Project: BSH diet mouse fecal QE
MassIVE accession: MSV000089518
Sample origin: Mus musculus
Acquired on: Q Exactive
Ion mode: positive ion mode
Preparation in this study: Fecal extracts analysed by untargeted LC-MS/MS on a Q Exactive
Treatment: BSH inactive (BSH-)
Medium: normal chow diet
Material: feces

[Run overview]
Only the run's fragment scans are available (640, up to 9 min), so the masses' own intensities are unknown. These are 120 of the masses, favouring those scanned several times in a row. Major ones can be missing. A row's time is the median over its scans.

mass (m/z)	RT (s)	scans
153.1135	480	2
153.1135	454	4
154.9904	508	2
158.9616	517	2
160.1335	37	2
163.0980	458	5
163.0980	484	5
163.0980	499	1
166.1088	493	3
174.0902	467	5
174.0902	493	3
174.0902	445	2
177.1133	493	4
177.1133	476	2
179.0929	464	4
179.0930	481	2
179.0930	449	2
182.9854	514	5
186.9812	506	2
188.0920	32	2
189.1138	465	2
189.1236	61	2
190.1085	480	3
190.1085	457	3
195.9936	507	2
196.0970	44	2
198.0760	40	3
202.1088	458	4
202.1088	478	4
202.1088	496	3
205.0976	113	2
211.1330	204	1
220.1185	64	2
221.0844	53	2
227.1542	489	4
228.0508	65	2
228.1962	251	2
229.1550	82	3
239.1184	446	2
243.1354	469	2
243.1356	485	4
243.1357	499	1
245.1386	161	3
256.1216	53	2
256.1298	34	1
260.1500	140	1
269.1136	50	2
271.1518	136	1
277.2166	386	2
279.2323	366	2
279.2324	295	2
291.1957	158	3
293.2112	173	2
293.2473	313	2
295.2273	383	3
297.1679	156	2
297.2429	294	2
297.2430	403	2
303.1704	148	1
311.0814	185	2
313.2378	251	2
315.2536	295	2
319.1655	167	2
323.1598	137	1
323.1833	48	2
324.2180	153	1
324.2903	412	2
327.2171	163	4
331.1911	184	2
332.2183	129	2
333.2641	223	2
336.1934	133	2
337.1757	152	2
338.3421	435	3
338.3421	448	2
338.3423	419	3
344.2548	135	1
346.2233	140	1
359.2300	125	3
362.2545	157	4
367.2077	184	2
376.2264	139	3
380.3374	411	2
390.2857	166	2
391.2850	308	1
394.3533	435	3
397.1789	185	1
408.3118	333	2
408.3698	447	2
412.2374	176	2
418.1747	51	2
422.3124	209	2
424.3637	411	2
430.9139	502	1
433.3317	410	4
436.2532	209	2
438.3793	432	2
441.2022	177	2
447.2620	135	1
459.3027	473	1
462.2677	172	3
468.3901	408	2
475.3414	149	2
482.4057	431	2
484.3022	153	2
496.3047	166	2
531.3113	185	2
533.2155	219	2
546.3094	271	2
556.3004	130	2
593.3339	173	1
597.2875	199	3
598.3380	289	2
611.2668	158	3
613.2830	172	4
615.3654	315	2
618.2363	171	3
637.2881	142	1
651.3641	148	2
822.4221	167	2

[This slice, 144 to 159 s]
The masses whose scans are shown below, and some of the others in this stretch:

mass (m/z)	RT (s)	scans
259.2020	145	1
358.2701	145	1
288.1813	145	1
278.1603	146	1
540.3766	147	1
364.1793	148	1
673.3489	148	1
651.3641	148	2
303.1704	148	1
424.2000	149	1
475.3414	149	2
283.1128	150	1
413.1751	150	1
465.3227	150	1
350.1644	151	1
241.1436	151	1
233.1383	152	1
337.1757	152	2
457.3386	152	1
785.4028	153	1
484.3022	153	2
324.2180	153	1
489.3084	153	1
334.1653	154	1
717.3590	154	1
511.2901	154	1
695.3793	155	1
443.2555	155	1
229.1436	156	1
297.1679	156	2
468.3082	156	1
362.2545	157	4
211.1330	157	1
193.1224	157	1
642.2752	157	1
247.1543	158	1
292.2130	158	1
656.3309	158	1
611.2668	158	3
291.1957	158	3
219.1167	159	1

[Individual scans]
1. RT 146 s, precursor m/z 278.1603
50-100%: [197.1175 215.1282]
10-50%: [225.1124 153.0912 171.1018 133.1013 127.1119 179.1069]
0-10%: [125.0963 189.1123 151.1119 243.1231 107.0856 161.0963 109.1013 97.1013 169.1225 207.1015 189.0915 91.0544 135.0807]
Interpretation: Likely formula C12H20O6 ([M+NH4]+, ion C12H24NO6+). Estimated probability 0.96.
Possible structures for C12H20O6 [M+NH4]+ (probability): O=C(O)CCCCCCCC(=O)CC(O)C(=O)O (in silico) (0.14); 8-[(2S,4S)-2,4-dihydroxy-3-oxooxolan-2-yl]octanoic acid, O=C(O)CCCCCCCC1(O)OCC(O)C1=O (0.09); not listed (0.77)
Annotated peaks: 107.0856 C8H11+; 125.0963 C8H13O+; 127.1119 C8H15O+; 133.1013 C10H13+; 151.1119 C10H15O+; 153.0912 C9H13O2+; 171.1018 C9H15O3+; 179.1069 C11H15O2+; 189.1123 C9H17O4+ (C3H7NO2 lost); 197.1175 C11H17O3+; 215.1282 C11H19O4+ (CH5NO2 lost); 225.1124 C12H17O4+ (2 H2O + NH3 lost); 243.1231 C12H19O5+ (H2O + NH3 lost)

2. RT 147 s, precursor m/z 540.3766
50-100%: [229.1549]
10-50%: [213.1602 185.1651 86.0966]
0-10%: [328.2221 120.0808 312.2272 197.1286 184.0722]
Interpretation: Likely formula C27H49N5O6 ([M+H]+, ion C27H50N5O6+). Estimated probability 0.93.
Annotated peaks: 86.0966 C5H12N+; 185.1651 C10H21N2O+; 213.1602 C11H21N2O2+; 229.1549 C11H21N2O3+

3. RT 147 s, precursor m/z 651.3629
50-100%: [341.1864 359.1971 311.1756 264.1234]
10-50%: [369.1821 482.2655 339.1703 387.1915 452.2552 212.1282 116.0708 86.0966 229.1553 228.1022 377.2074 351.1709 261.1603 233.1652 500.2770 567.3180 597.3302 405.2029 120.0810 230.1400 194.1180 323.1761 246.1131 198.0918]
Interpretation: Ion formula probably C32H51N4O10+. Estimated probability 0.64.
Annotated peaks: 86.0966 C5H12N+; 116.0708 C5H10NO2+; 120.0810 C8H10N+; 194.1180 C11H16NO2+; 198.0918 C13H12NO+; 212.1282 C11H18NO3+; 228.1022 C14H14NO2+; 229.1553 C11H21N2O3+; 230.1400 C11H20NO4+; 233.1652 C14H21N2O+; 246.1131 C14H16NO3+; 261.1603 C15H21N2O2+; 264.1234 C14H18NO4+; 311.1756 C19H23N2O2+; 323.1761 C20H23N2O2+; 339.1703 C20H23N2O3+; 341.1864 C20H25N2O3+; 351.1709 C21H23N2O3+; 359.1971 C20H27N2O4+; 369.1821 C21H25N2O4+; 377.2074 C20H29N2O5+; 387.1915 C21H27N2O5+; 405.2029 C21H29N2O6+; 452.2552 C28H36O5+•; 482.2655 C29H38O6+•; 500.2770 C27H38N3O6+; 597.3302 C32H45N4O7+ (3 H2O lost)

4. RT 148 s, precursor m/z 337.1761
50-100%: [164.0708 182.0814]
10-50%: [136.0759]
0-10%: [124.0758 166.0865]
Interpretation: Likely formula C17H24N2O5 ([M+H]+, ion C17H25N2O5+). This scan alone may not settle the call. Estimated probability 0.76.
Annotated peaks: 124.0758 C7H10NO+; 136.0759 C8H10NO+; 164.0708 C9H10NO2+; 182.0814 C9H12NO3+

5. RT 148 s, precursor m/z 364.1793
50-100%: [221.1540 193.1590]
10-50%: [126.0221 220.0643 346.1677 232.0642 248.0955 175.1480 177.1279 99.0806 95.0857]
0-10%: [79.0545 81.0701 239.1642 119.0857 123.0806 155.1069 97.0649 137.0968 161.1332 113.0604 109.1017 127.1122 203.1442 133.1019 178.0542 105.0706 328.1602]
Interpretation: Likely formula C16H29NO6S ([M+H]+, ion C16H30NO6S+). Estimated probability 0.92. Class: Fatty Acyls.
Possible structures for C16H29NO6S [M+H]+ (probability): CCCCCC(=O)CCC(=O)CCCCC(=O)NCCS(=O)(=O)O (in silico) (0.15); CCCCCC(=O)CCCC(=O)CCCC(=O)NCCS(=O)(=O)O (in silico) (0.03); not listed (0.82)
Annotated peaks: 79.0545 C6H7+; 81.0701 C6H9+; 95.0857 C7H11+; 97.0649 C6H9O+; 99.0806 C6H11O+; 105.0706 C8H9+; 109.1017 C8H13+; 113.0604 C6H9O2+; 119.0857 C9H11+; 123.0806 C8H11O+; 126.0221 C2H8NO3S+; 127.1122 C8H15O+; 133.1019 C10H13+; 137.0968 C9H13O+; 155.1069 C9H15O2+; 161.1332 C12H17+; 175.1480 C13H19+; 177.1279 C12H17O+; 178.0542 C6H12NO3S+; 193.1590 C13H21O+; 203.1442 C14H19O+; 220.0643 C8H14NO4S+; 221.1540 C14H21O2+; 232.0642 C9H14NO4S+; 239.1642 C14H23O3+; 248.0955 C10H18NO4S+; 346.1677 C16H28NO5S+ (H2O lost)

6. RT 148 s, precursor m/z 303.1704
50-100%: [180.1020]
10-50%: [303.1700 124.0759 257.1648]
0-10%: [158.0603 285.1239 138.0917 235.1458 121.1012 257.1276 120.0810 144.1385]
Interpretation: Ion formula probably C17H23N2O3+. Estimated probability 0.53.
Annotated peaks: 124.0759 C7H10NO+; 158.0603 C10H8NO+; 180.1020 C10H14NO2+; 257.1648 C16H21N2O+ (CH2O2 lost); 303.1700 C17H23N2O3+ (precursor)

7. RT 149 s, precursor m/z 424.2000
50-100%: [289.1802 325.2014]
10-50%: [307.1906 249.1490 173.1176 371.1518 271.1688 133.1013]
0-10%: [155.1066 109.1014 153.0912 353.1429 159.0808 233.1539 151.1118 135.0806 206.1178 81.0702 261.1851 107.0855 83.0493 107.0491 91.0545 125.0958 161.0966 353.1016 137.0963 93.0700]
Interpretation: Candidate ion formulas, none certain: C20H31N3O5P+, score 0.73. Top candidate: [M+H]+ of C20H30N3O5P. If C20H31N3O5P+: peaks explained: 371.1518 C20H24N2O3P+, 271.1688 C18H23O2+, 261.1851 C17H25O2+, 233.1539 C15H21O2+, 206.1178 C12H16NO2+, 159.0808 C11H11O+, 155.1066 C9H15O2+, 153.0912 C9H13O2+, 151.1118 C10H15O+, 135.0806 C9H11O+, 133.1013 C10H13+, 109.1014 C8H13+, 81.0702 C6H9+.

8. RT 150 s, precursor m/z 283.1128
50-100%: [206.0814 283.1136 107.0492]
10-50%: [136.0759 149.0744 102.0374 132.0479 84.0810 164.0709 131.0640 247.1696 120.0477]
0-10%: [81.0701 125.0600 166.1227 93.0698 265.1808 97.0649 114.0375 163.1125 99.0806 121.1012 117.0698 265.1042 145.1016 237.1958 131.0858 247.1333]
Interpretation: Fragments with one fitting formula: 166.1227 C10H16NO+, 163.1125 C11H15O+, 145.1016 C11H13+, 136.0759 C8H10NO+, 131.0858 C10H11+, 125.0600 C7H9O2+, 121.1012 C9H13+, 117.0698 C9H9+, 107.0492 C7H7O+, 99.0806 C6H11O+, 97.0649 C6H9O+, 93.0698 C7H9+, 84.0810 C5H10N+, 81.0701 C6H9+. Commonly read as 136.0759 (tyrosine immonium), 84.0810 (lysine or pipecolate immonium), though other structures fit.

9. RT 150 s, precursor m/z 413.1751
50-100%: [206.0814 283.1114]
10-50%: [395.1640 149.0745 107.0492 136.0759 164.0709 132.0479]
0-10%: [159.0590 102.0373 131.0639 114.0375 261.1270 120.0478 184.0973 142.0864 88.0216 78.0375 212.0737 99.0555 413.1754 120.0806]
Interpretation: Likely formula C19H28N2O6S ([M+H]+, ion C19H29N2O6S+). Estimated probability 0.98. Class: Carboxylic acids and derivatives.
Possible structures for C19H28N2O6S [M+H]+ (probability): CC(C)(CO)C(O)C(=O)NCCC(=O)NCCSC(=O)Cc1ccc(O)cc1 (in silico) (0.18); not listed (0.82)
Annotated peaks: 102.0373 C4H8NS+; 107.0492 C7H7O+; 114.0375 C5H8NS+; 120.0478 C4H10NOS+; 131.0639 C5H11N2S+; 132.0479 C5H10NOS+; 136.0759 C8H10NO+; 142.0864 C7H12NO2+; 149.0745 C5H13N2OS+; 159.0590 C6H11N2OS+; 164.0709 C9H10NO2+; 184.0973 C9H14NO3+; 206.0814 C11H12NO3+; 261.1270 C11H21N2O3S+; 283.1114 C13H19N2O3S+; 395.1640 C19H27N2O5S+ (H2O lost); 413.1754 C19H29N2O6S+ (precursor)

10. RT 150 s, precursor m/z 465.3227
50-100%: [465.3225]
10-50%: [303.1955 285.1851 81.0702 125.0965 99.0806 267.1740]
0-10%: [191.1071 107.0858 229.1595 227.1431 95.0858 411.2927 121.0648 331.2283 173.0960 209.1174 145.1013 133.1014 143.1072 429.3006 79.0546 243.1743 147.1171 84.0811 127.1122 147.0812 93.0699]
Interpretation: Losses from the precursor: 2 H2O to 429.3006. Fragments with one fitting formula: 147.1171 C11H15+, 145.1013 C11H13+, 143.1072 C8H15O2+, 133.1014 C10H13+, 127.1122 C8H15O+, 125.0965 C8H13O+, 121.0648 C8H9O+, 107.0858 C8H11+, 99.0806 C6H11O+, 95.0858 C7H11+, 93.0699 C7H9+, 84.0811 C5H10N+, 81.0702 C6H9+, 79.0546 C6H7+. Commonly read as 84.0811 (lysine or pipecolate immonium), though other structures fit.

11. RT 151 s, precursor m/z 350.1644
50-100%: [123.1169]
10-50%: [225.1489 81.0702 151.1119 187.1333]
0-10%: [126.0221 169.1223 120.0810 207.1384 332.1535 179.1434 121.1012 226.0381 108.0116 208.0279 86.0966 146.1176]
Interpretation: Candidate ion formulas, none certain: C15H28NO6S+, score 0.72. Top candidate: [M+H]+ of C15H27NO6S. If C15H28NO6S+: fragment formulas: 225.1489 C13H21O3+, 187.1333 C10H19O3+, 169.1223 C10H17O2+, 151.1119 C10H15O+, 126.0221 C2H8NO3S+, 123.1169 C9H15+, 120.0810 C8H10N+, 81.0702 C6H9+.

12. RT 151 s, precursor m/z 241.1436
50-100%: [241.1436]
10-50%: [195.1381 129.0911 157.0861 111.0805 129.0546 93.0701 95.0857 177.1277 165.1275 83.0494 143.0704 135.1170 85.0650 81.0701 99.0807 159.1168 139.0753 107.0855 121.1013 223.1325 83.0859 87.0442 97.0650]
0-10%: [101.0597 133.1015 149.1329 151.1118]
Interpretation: Likely formula C13H20O4 ([M+H]+, ion C13H21O4+). Estimated probability 0.88.
Annotated peaks: 81.0701 C6H9+; 83.0494 C5H7O+; 83.0859 C6H11+; 85.0650 C5H9O+; 87.0442 C4H7O2+; 93.0701 C7H9+; 95.0857 C7H11+; 97.0650 C6H9O+; 99.0807 C6H11O+; 101.0597 C5H9O2+; 107.0855 C8H11+; 111.0805 C7H11O+; 121.1013 C9H13+; 129.0546 C6H9O3+; 129.0911 C7H13O2+; 133.1015 C10H13+; 135.1170 C10H15+; 139.0753 C8H11O2+; 143.0704 C7H11O3+ (C6H10O lost); 149.1329 C11H17+ (C2H4O4 lost); 151.1118 C10H15O+ (C3H6O3 lost); 157.0861 C8H13O3+ (C5H8O lost); 159.1168 C12H15+; 165.1275 C11H17O+ (C2H4O3 lost); 177.1277 C12H17O+ (CH2O2 + H2O lost); 195.1381 C12H19O2+ (CH2O2 lost); 223.1325 C13H19O3+ (H2O lost); 241.1436 C13H21O4+ (precursor)

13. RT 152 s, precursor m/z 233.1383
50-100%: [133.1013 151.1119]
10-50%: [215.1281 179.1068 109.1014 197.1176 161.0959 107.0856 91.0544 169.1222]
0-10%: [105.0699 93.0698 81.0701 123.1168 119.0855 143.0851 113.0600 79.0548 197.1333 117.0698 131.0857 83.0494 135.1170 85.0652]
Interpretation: Likely formula C11H20O5 ([M+H]+, ion C11H21O5+). Estimated probability 1.00. Class: Hydroxy acids and derivatives.
Possible structures for C11H20O5 [M+H]+ (probability): 3-hydroxyundecanedioic acid, O=C(O)CCCCCCCC(O)CC(=O)O (0.45); not listed (0.55)
Annotated peaks: 81.0701 C6H9+; 91.0544 C7H7+; 93.0698 C7H9+; 105.0699 C8H9+; 107.0856 C8H11+; 109.1014 C8H13+; 123.1168 C9H15+; 133.1013 C10H13+; 151.1119 C10H15O+; 161.0959 C11H13O+; 169.1222 C10H17O2+ (CH2O2 + H2O lost); 179.1068 C11H15O2+ (3 H2O lost); 197.1176 C11H17O3+ (2 H2O lost); 215.1281 C11H19O4+ (H2O lost)

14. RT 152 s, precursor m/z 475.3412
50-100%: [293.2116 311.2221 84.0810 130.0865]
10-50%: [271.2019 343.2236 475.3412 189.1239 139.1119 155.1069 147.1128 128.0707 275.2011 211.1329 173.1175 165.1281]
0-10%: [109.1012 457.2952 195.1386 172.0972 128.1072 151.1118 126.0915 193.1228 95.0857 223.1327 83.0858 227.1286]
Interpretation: Fragments with one fitting formula: 173.1175 C9H17O3+, 172.0972 C8H14NO3+, 165.1281 C11H17O+, 155.1069 C9H15O2+, 151.1118 C10H15O+, 147.1128 C6H15N2O2+, 139.1119 C9H15O+, 130.0865 C6H12NO2+, 128.1072 C7H14NO+, 128.0707 C6H10NO2+, 109.1012 C8H13+, 84.0810 C5H10N+. Commonly read as 84.0810 (lysine or pipecolate immonium), though other structures fit.

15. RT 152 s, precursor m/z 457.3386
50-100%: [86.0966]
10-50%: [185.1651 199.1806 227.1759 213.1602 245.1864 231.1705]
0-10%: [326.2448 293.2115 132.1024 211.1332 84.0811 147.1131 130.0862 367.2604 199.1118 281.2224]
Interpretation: Likely formula C23H44N4O5 ([M+H]+, ion C23H45N4O5+). Estimated probability 0.96.
Annotated peaks: 84.0811 C5H10N+; 86.0966 C5H12N+; 132.1024 C6H14NO2+; 147.1131 C6H15N2O2+; 185.1651 C10H21N2O+; 199.1806 C11H23N2O+; 211.1332 C12H19O3+; 213.1602 C11H21N2O2+; 227.1759 C12H23N2O2+; 231.1705 C11H23N2O3+; 245.1864 C12H25N2O3+; 293.2115 C18H29O3+; 326.2448 C17H32N3O3+

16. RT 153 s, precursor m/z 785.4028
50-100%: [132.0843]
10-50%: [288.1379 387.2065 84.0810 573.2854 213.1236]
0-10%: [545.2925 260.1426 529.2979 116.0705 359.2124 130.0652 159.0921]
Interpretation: Likely formula C38H56N8O8S ([M+H]+, ion C38H57N8O8S+). Estimated probability 0.77.
Possible structures for C38H56N8O8S [M+H]+ (probability): CSCCC(C(=O)NC(CCC(N)=O)C(=O)NC(C(=O)NC(Cc1c[nH]c2ccccc12)C(=O)N1CCCC1C(=O)N1CCCC1C(=O)O)C(C)C)N(C)C (in silico) (0.10); not listed (0.90)
Annotated peaks: 84.0810 C5H10N+; 132.0843 C6H14NS+; 260.1426 C11H22N3O2S+

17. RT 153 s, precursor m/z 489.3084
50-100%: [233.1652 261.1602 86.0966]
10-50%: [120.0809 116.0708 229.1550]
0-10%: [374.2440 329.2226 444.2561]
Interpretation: Likely formula C26H40N4O5 ([M+H]+, ion C26H41N4O5+). Estimated probability 0.99. Class: Polypeptides.
Possible structures for C26H40N4O5 [M+H]+ (probability): CCC(C)C(N)C(=O)NC(Cc1ccccc1)C(=O)NC(C(=O)N1CCCC1C(=O)O)C(C)CC (in silico) (0.09); CCC(C)C(N)C(=O)NC(Cc1ccccc1)C(=O)NC(CC(C)C)C(=O)N1CCCC1C(=O)O (in silico) (0.03); CCC(C)C(NC(=O)C(Cc1ccccc1)NC(=O)C(N)CC(C)C)C(=O)N1CCCC1C(=O)O (in silico) (0.03); not listed (0.85)
Annotated peaks: 86.0966 C5H12N+; 116.0708 C5H10NO2+; 120.0809 C8H10N+; 229.1550 C11H21N2O3+; 233.1652 C14H21N2O+; 261.1602 C15H21N2O2+; 374.2440 C21H32N3O3+

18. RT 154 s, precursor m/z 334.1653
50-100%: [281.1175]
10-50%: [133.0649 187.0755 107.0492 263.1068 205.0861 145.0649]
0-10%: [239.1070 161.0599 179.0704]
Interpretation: The ion is C18H24NO5+. Estimated probability 1.00.
Annotated peaks: 107.0492 C7H7O+; 133.0649 C9H9O+; 145.0649 C10H9O+; 161.0599 C10H9O2+; 187.0755 C12H11O2+; 205.0861 C12H13O3+; 239.1070 C16H15O2+; 263.1068 C18H15O2+; 281.1175 C18H17O3+ (2 H2O + NH3 lost)

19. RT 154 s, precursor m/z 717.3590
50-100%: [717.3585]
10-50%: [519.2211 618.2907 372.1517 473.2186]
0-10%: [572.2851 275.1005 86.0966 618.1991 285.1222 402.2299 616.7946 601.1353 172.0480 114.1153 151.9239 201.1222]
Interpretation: Likely formula C36H50N6O8 ([M+Na]+, ion C36H50N6NaO8+). Estimated probability 0.91. Class: Polypeptides. This ion alone may not settle the call.
Annotated peaks: 86.0966 C5H12N+; 172.0480 C7H7N3NaO+; 275.1005 C12H16N2NaO4+; 372.1517 C14H22N5O7+; 402.2299 C24H28N5O+; 572.2851 C30H39N5NaO5+; 618.2907 C31H41N5NaO7+ (C5H9NO lost); 717.3585 C36H50N6NaO8+ (precursor)

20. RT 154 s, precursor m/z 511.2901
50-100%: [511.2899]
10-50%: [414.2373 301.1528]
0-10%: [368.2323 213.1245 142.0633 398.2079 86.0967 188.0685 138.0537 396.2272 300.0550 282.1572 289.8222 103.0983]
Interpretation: Elutes with scan 17, and the two masses fit one molecule, C26H40N4O5, as [M+H]+ there and [M+Na]+ here. The ion is then C26H40N4NaO5+.
Annotated peaks: 86.0967 C5H12N+; 142.0633 C8H9NNa+; 188.0685 C9H11NNaO2+; 282.1572 C15H21N3NaO+; 301.1528 C15H22N2NaO3+; 368.2323 C20H31N3NaO2+; 396.2272 C21H31N3NaO3+; 398.2079 C22H28N3O4+; 414.2373 C21H33N3NaO4+ (C5H7NO lost); 511.2899 C26H40N4NaO5+ (precursor)

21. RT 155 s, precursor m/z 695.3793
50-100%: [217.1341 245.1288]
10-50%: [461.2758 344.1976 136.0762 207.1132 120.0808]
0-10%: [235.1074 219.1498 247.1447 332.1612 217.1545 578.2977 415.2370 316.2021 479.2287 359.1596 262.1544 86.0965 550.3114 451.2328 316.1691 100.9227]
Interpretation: Elutes with scan 19, and the two masses fit one molecule, C36H50N6O8, as [M+Na]+ there and [M+H]+ here. So this ion is probably C36H51N6O8+.
Possible structures for C36H50N6O8 [M+H]+ (probability): CC(NC(=O)C(N)Cc1ccc(O)cc1)C(=O)N1CCCC1C(=O)NC(Cc1ccccc1)C(=O)NC(C(=O)NC(C(=O)O)C(C)C)C(C)C (in silico) (0.22); not listed (0.78)
Annotated peaks: 120.0808 C8H10N+; 136.0762 C8H10NO+; 207.1132 C11H15N2O2+; 217.1341 C13H17N2O+; 217.1545 C10H21N2O3+; 219.1498 C13H19N2O+; 235.1074 C12H15N2O3+; 245.1288 C14H17N2O2+; 247.1447 C14H19N2O2+; 316.2021 C18H26N3O2+; 332.1612 C17H22N3O4+; 344.1976 C19H26N3O3+; 461.2758 C24H37N4O5+; 479.2287 C26H31N4O5+; 578.2977 C31H40N5O6+

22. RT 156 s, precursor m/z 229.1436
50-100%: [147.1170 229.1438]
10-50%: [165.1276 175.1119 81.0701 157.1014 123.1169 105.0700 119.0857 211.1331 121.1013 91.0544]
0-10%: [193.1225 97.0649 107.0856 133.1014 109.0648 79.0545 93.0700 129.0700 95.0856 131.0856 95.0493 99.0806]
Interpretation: Level 3: C12H20O4 | [M+H]+ | FA 12:2;O2 or isomer. Only the carbons, unsaturation and extra oxygens of the chain are known. Class: fatty acid.
Annotated peaks: 79.0545 C6H7+; 81.0701 C6H9+; 91.0544 C7H7+; 93.0700 C7H9+; 95.0493 C6H7O+; 95.0856 C7H11+; 97.0649 C6H9O+; 99.0806 C6H11O+; 105.0700 C8H9+; 107.0856 C8H11+; 109.0648 C7H9O+; 119.0857 C9H11+; 121.1013 C9H13+; 123.1169 C9H15+; 129.0700 C10H9+; 133.1014 C10H13+; 147.1170 C11H15+; 157.1014 C12H13+; 165.1276 C11H17O+ (CH2O2 + H2O lost); 175.1119 C12H15O+ (3 H2O lost); 193.1225 C12H17O2+ (2 H2O lost); 229.1438 C12H21O4+ (precursor)

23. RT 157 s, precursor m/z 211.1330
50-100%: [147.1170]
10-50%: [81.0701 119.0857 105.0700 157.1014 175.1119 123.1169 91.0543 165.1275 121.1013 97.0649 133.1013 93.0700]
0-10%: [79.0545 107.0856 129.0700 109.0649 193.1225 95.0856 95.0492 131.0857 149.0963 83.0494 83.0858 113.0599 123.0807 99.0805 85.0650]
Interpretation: Appears at about the same time as scan 22, and the two masses fit one molecule, C12H20O4, as [M+H]+ there and [M+H-H2O]+ here. That would make the ion C12H19O3+.
Annotated peaks: 79.0545 C6H7+; 81.0701 C6H9+; 83.0494 C5H7O+; 91.0543 C7H7+; 93.0700 C7H9+; 95.0492 C6H7O+; 95.0856 C7H11+; 97.0649 C6H9O+; 105.0700 C8H9+; 107.0856 C8H11+; 109.0649 C7H9O+; 119.0857 C9H11+ (C3H8O3 lost); 121.1013 C9H13+ (C3H6O3 lost); 123.1169 C9H15+ (C3H4O3 lost); 129.0700 C10H9+; 131.0857 C10H11+; 133.1013 C10H13+ (C2H6O3 lost); 147.1170 C11H15+ (CH2O2 + H2O lost); 149.0963 C10H13O+ (C2H6O2 lost); 157.1014 C12H13+ (3 H2O lost); 165.1275 C11H17O+ (CH2O2 lost); 175.1119 C12H15O+ (2 H2O lost); 193.1225 C12H17O2+ (H2O lost)

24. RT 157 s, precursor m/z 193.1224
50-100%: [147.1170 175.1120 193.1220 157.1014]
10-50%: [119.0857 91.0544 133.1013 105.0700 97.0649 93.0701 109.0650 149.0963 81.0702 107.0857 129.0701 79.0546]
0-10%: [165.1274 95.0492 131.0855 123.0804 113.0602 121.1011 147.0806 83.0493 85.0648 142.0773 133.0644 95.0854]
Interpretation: Comes out with scan 22, and together they fit one molecule, C12H20O4, as [M+H]+ there and [M+H-2H2O]+ here. So this ion is probably C12H17O2+.
Annotated peaks: 79.0546 C6H7+; 81.0702 C6H9+; 91.0544 C7H7+; 93.0701 C7H9+; 95.0492 C6H7O+ (C6H10O lost); 97.0649 C6H9O+ (C6H8O lost); 105.0700 C8H9+ (C4H8O2 lost); 107.0857 C8H11+ (C4H6O2 lost); 109.0650 C7H9O+ (C5H8O lost); 113.0602 C6H9O2+ (C6H8 lost); 119.0857 C9H11+ (C3H6O2 lost); 121.1011 C9H13+ (C3H4O2 lost); 123.0804 C8H11O+ (C4H6O lost); 129.0701 C10H9+; 131.0855 C10H11+ (C2H6O2 lost); 133.1013 C10H13+ (C2H4O2 lost); 147.1170 C11H15+ (CH2O2 lost); 149.0963 C10H13O+ (C2H4O lost); 157.1014 C12H13+ (2 H2O lost); 165.1274 C11H17O+ (CO lost); 175.1120 C12H15O+ (H2O lost); 193.1220 C12H17O2+ (precursor)

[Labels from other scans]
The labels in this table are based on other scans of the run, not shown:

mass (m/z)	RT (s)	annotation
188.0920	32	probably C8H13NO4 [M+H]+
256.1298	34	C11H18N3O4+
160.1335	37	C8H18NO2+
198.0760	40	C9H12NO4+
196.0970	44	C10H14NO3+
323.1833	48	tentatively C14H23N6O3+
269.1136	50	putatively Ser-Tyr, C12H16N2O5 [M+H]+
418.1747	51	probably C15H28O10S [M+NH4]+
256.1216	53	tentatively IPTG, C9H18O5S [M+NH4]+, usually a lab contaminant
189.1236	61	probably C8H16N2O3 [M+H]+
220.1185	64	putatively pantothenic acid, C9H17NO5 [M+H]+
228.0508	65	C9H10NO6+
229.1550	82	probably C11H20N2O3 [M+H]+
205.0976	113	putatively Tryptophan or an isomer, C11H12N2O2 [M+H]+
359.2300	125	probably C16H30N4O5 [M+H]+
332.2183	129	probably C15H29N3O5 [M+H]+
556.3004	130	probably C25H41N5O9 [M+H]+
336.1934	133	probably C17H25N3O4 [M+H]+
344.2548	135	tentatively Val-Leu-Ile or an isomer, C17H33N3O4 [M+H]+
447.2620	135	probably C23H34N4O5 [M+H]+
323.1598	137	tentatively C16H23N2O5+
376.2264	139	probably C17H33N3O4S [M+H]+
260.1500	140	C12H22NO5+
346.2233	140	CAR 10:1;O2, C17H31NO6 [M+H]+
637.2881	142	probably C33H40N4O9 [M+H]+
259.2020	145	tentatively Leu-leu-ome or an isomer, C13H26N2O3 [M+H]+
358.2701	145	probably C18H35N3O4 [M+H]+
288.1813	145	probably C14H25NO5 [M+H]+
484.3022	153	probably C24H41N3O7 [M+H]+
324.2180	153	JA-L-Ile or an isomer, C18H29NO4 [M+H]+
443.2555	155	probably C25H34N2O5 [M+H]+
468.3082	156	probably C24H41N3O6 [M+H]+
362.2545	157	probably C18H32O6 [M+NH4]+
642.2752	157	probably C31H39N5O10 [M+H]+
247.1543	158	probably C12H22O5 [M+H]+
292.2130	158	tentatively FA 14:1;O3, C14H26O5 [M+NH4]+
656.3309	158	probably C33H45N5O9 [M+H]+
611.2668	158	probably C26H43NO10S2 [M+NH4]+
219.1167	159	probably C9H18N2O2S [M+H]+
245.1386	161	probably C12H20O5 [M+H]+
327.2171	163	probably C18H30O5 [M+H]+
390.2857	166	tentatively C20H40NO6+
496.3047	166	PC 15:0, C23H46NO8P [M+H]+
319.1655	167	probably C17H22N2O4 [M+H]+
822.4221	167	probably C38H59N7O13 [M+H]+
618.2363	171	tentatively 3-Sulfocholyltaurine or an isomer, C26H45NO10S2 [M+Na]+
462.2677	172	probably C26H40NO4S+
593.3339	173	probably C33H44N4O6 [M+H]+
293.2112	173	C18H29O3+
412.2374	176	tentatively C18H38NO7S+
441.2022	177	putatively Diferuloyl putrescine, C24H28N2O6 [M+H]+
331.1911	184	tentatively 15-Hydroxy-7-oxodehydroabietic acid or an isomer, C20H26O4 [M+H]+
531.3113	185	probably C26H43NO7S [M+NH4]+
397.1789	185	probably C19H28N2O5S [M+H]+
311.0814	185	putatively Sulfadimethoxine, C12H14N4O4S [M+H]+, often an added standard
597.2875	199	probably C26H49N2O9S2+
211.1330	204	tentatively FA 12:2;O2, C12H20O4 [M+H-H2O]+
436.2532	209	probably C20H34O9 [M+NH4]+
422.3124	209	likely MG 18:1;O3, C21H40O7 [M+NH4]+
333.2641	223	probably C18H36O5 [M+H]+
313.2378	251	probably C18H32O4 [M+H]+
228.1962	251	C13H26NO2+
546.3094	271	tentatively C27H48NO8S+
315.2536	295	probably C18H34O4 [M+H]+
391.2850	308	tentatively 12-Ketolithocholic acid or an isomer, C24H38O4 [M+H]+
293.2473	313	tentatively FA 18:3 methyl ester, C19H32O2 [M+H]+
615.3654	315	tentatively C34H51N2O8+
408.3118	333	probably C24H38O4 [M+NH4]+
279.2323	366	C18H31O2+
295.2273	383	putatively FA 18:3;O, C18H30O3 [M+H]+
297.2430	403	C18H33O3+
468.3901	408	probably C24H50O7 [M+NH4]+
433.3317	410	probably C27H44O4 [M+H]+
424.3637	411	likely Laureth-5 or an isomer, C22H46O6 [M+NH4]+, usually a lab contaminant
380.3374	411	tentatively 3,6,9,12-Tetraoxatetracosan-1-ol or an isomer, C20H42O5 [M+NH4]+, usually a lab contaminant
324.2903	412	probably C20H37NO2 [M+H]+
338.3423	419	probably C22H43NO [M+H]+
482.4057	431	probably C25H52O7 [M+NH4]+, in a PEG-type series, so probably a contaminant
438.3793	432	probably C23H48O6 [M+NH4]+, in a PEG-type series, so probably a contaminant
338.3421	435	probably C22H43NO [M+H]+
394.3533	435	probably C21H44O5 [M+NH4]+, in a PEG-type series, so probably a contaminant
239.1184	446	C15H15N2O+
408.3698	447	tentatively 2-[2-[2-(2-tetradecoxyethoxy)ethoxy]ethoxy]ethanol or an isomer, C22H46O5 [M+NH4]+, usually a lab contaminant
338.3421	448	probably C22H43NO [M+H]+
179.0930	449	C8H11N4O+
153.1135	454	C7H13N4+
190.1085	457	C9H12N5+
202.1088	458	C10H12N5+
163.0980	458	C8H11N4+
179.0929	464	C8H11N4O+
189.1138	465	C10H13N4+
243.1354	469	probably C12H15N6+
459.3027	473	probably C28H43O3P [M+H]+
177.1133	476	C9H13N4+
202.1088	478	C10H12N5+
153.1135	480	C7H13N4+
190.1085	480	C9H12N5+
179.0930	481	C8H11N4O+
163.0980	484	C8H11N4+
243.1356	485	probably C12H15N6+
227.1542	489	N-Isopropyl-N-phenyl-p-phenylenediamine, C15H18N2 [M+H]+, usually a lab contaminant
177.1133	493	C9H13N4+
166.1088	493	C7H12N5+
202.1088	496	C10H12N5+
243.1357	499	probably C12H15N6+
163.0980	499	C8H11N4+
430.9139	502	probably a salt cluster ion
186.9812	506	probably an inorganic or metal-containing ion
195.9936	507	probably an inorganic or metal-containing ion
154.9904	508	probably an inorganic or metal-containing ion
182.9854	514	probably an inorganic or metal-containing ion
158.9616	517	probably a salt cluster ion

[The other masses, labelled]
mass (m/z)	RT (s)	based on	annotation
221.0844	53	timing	probably [M+H-H2O]+ of the molecule that gives 256.1216 (tentatively IPTG), usually a lab contaminant
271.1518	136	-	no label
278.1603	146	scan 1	probably C12H20O6 [M+NH4]+
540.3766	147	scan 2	probably C27H49N5O6 [M+H]+
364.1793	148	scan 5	probably C16H29NO6S [M+H]+
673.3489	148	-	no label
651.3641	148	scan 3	tentatively C32H51N4O10+
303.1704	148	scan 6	tentatively C17H23N2O3+
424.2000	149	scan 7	no label
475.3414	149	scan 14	no label
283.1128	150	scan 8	no label
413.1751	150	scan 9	probably C19H28N2O6S [M+H]+
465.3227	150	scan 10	no label
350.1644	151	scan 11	no label
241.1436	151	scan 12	probably C13H20O4 [M+H]+
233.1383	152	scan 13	probably C11H20O5 [M+H]+
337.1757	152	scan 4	probably C17H24N2O5 [M+H]+
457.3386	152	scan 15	probably C23H44N4O5 [M+H]+
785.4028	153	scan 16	probably C38H56N8O8S [M+H]+
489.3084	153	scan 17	probably C26H40N4O5 [M+H]+
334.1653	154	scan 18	C18H24NO5+
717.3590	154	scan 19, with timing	probably [M+Na]+ of the molecule that gives 695.3793 (C36H50N6O8)
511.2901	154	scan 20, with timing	probably [M+Na]+ of the molecule that gives 489.3084 (C26H40N4O5)
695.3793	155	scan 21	probably C36H50N6O8 [M+H]+
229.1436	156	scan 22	tentatively FA 12:2;O2 or an isomer, C12H20O4 [M+H]+
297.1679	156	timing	probably [M+Na]+ of the molecule that gives 292.2130 (tentatively FA 14:1;O3)
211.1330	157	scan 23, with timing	probably [M+H-H2O]+ of the molecule that gives 229.1436 (tentatively FA 12:2;O2 or an isomer)
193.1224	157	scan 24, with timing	probably [M+H-2H2O]+ of the molecule that gives 229.1436 (tentatively FA 12:2;O2 or an isomer)
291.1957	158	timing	probably [M+H-2H2O]+ of the molecule that gives 327.2171 (C18H30O5)
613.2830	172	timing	probably [M+NH4]+ of the molecule that gives 618.2363 (tentatively 3-Sulfocholyltaurine or an isomer)
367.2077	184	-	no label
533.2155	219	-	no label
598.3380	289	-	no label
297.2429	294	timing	probably [M+H-H2O]+ of the molecule that gives 315.2536 (C18H34O4)
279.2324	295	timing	probably [M+H-2H2O]+ of the molecule that gives 315.2536 (C18H34O4)
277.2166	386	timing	probably [M+H-H2O]+ of the molecule that gives 295.2273 (putatively FA 18:3;O)
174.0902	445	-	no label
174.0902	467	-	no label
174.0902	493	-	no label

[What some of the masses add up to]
- At 53 s, 2 masses probably come from one molecule, tentatively IPTG (C9H18O5S), usually a lab contaminant: 256.1216 [M+NH4]+ and 221.0844 [M+H-H2O]+.
- At 153 s, 2 masses probably come from one molecule, C26H40N4O5: 489.3084 [M+H]+ and 511.2901 [M+Na]+.
- At 155 s, 2 masses probably come from one molecule, C36H50N6O8: 695.3793 [M+H]+ and 717.3590 [M+Na]+.
- At 156 s, 3 masses probably come from one molecule, tentatively FA 12:2;O2 or an isomer (C12H20O4): 229.1436 [M+H]+, 211.1330 [M+H-H2O]+ and 193.1224 [M+H-2H2O]+.
- At 158 s, 2 masses probably come from one molecule, tentatively FA 14:1;O3 (C14H26O5): 292.2130 [M+NH4]+ and 297.1679 [M+Na]+.
- At 163 s, 2 masses probably come from one molecule, C18H30O5: 327.2171 [M+H]+ and 291.1957 [M+H-2H2O]+.
- At 171 s, 2 masses probably come from one molecule, tentatively 3-Sulfocholyltaurine or an isomer (C26H45NO10S2): 618.2363 [M+Na]+ and 613.2830 [M+NH4]+.
- At 295 s, 3 masses probably come from one molecule, C18H34O4: 315.2536 [M+H]+, 297.2429 [M+H-H2O]+ and 279.2324 [M+H-2H2O]+.
- At 383 s, 2 masses probably come from one molecule, putatively FA 18:3;O (C18H30O3): 295.2273 [M+H]+ and 277.2166 [M+H-H2O]+.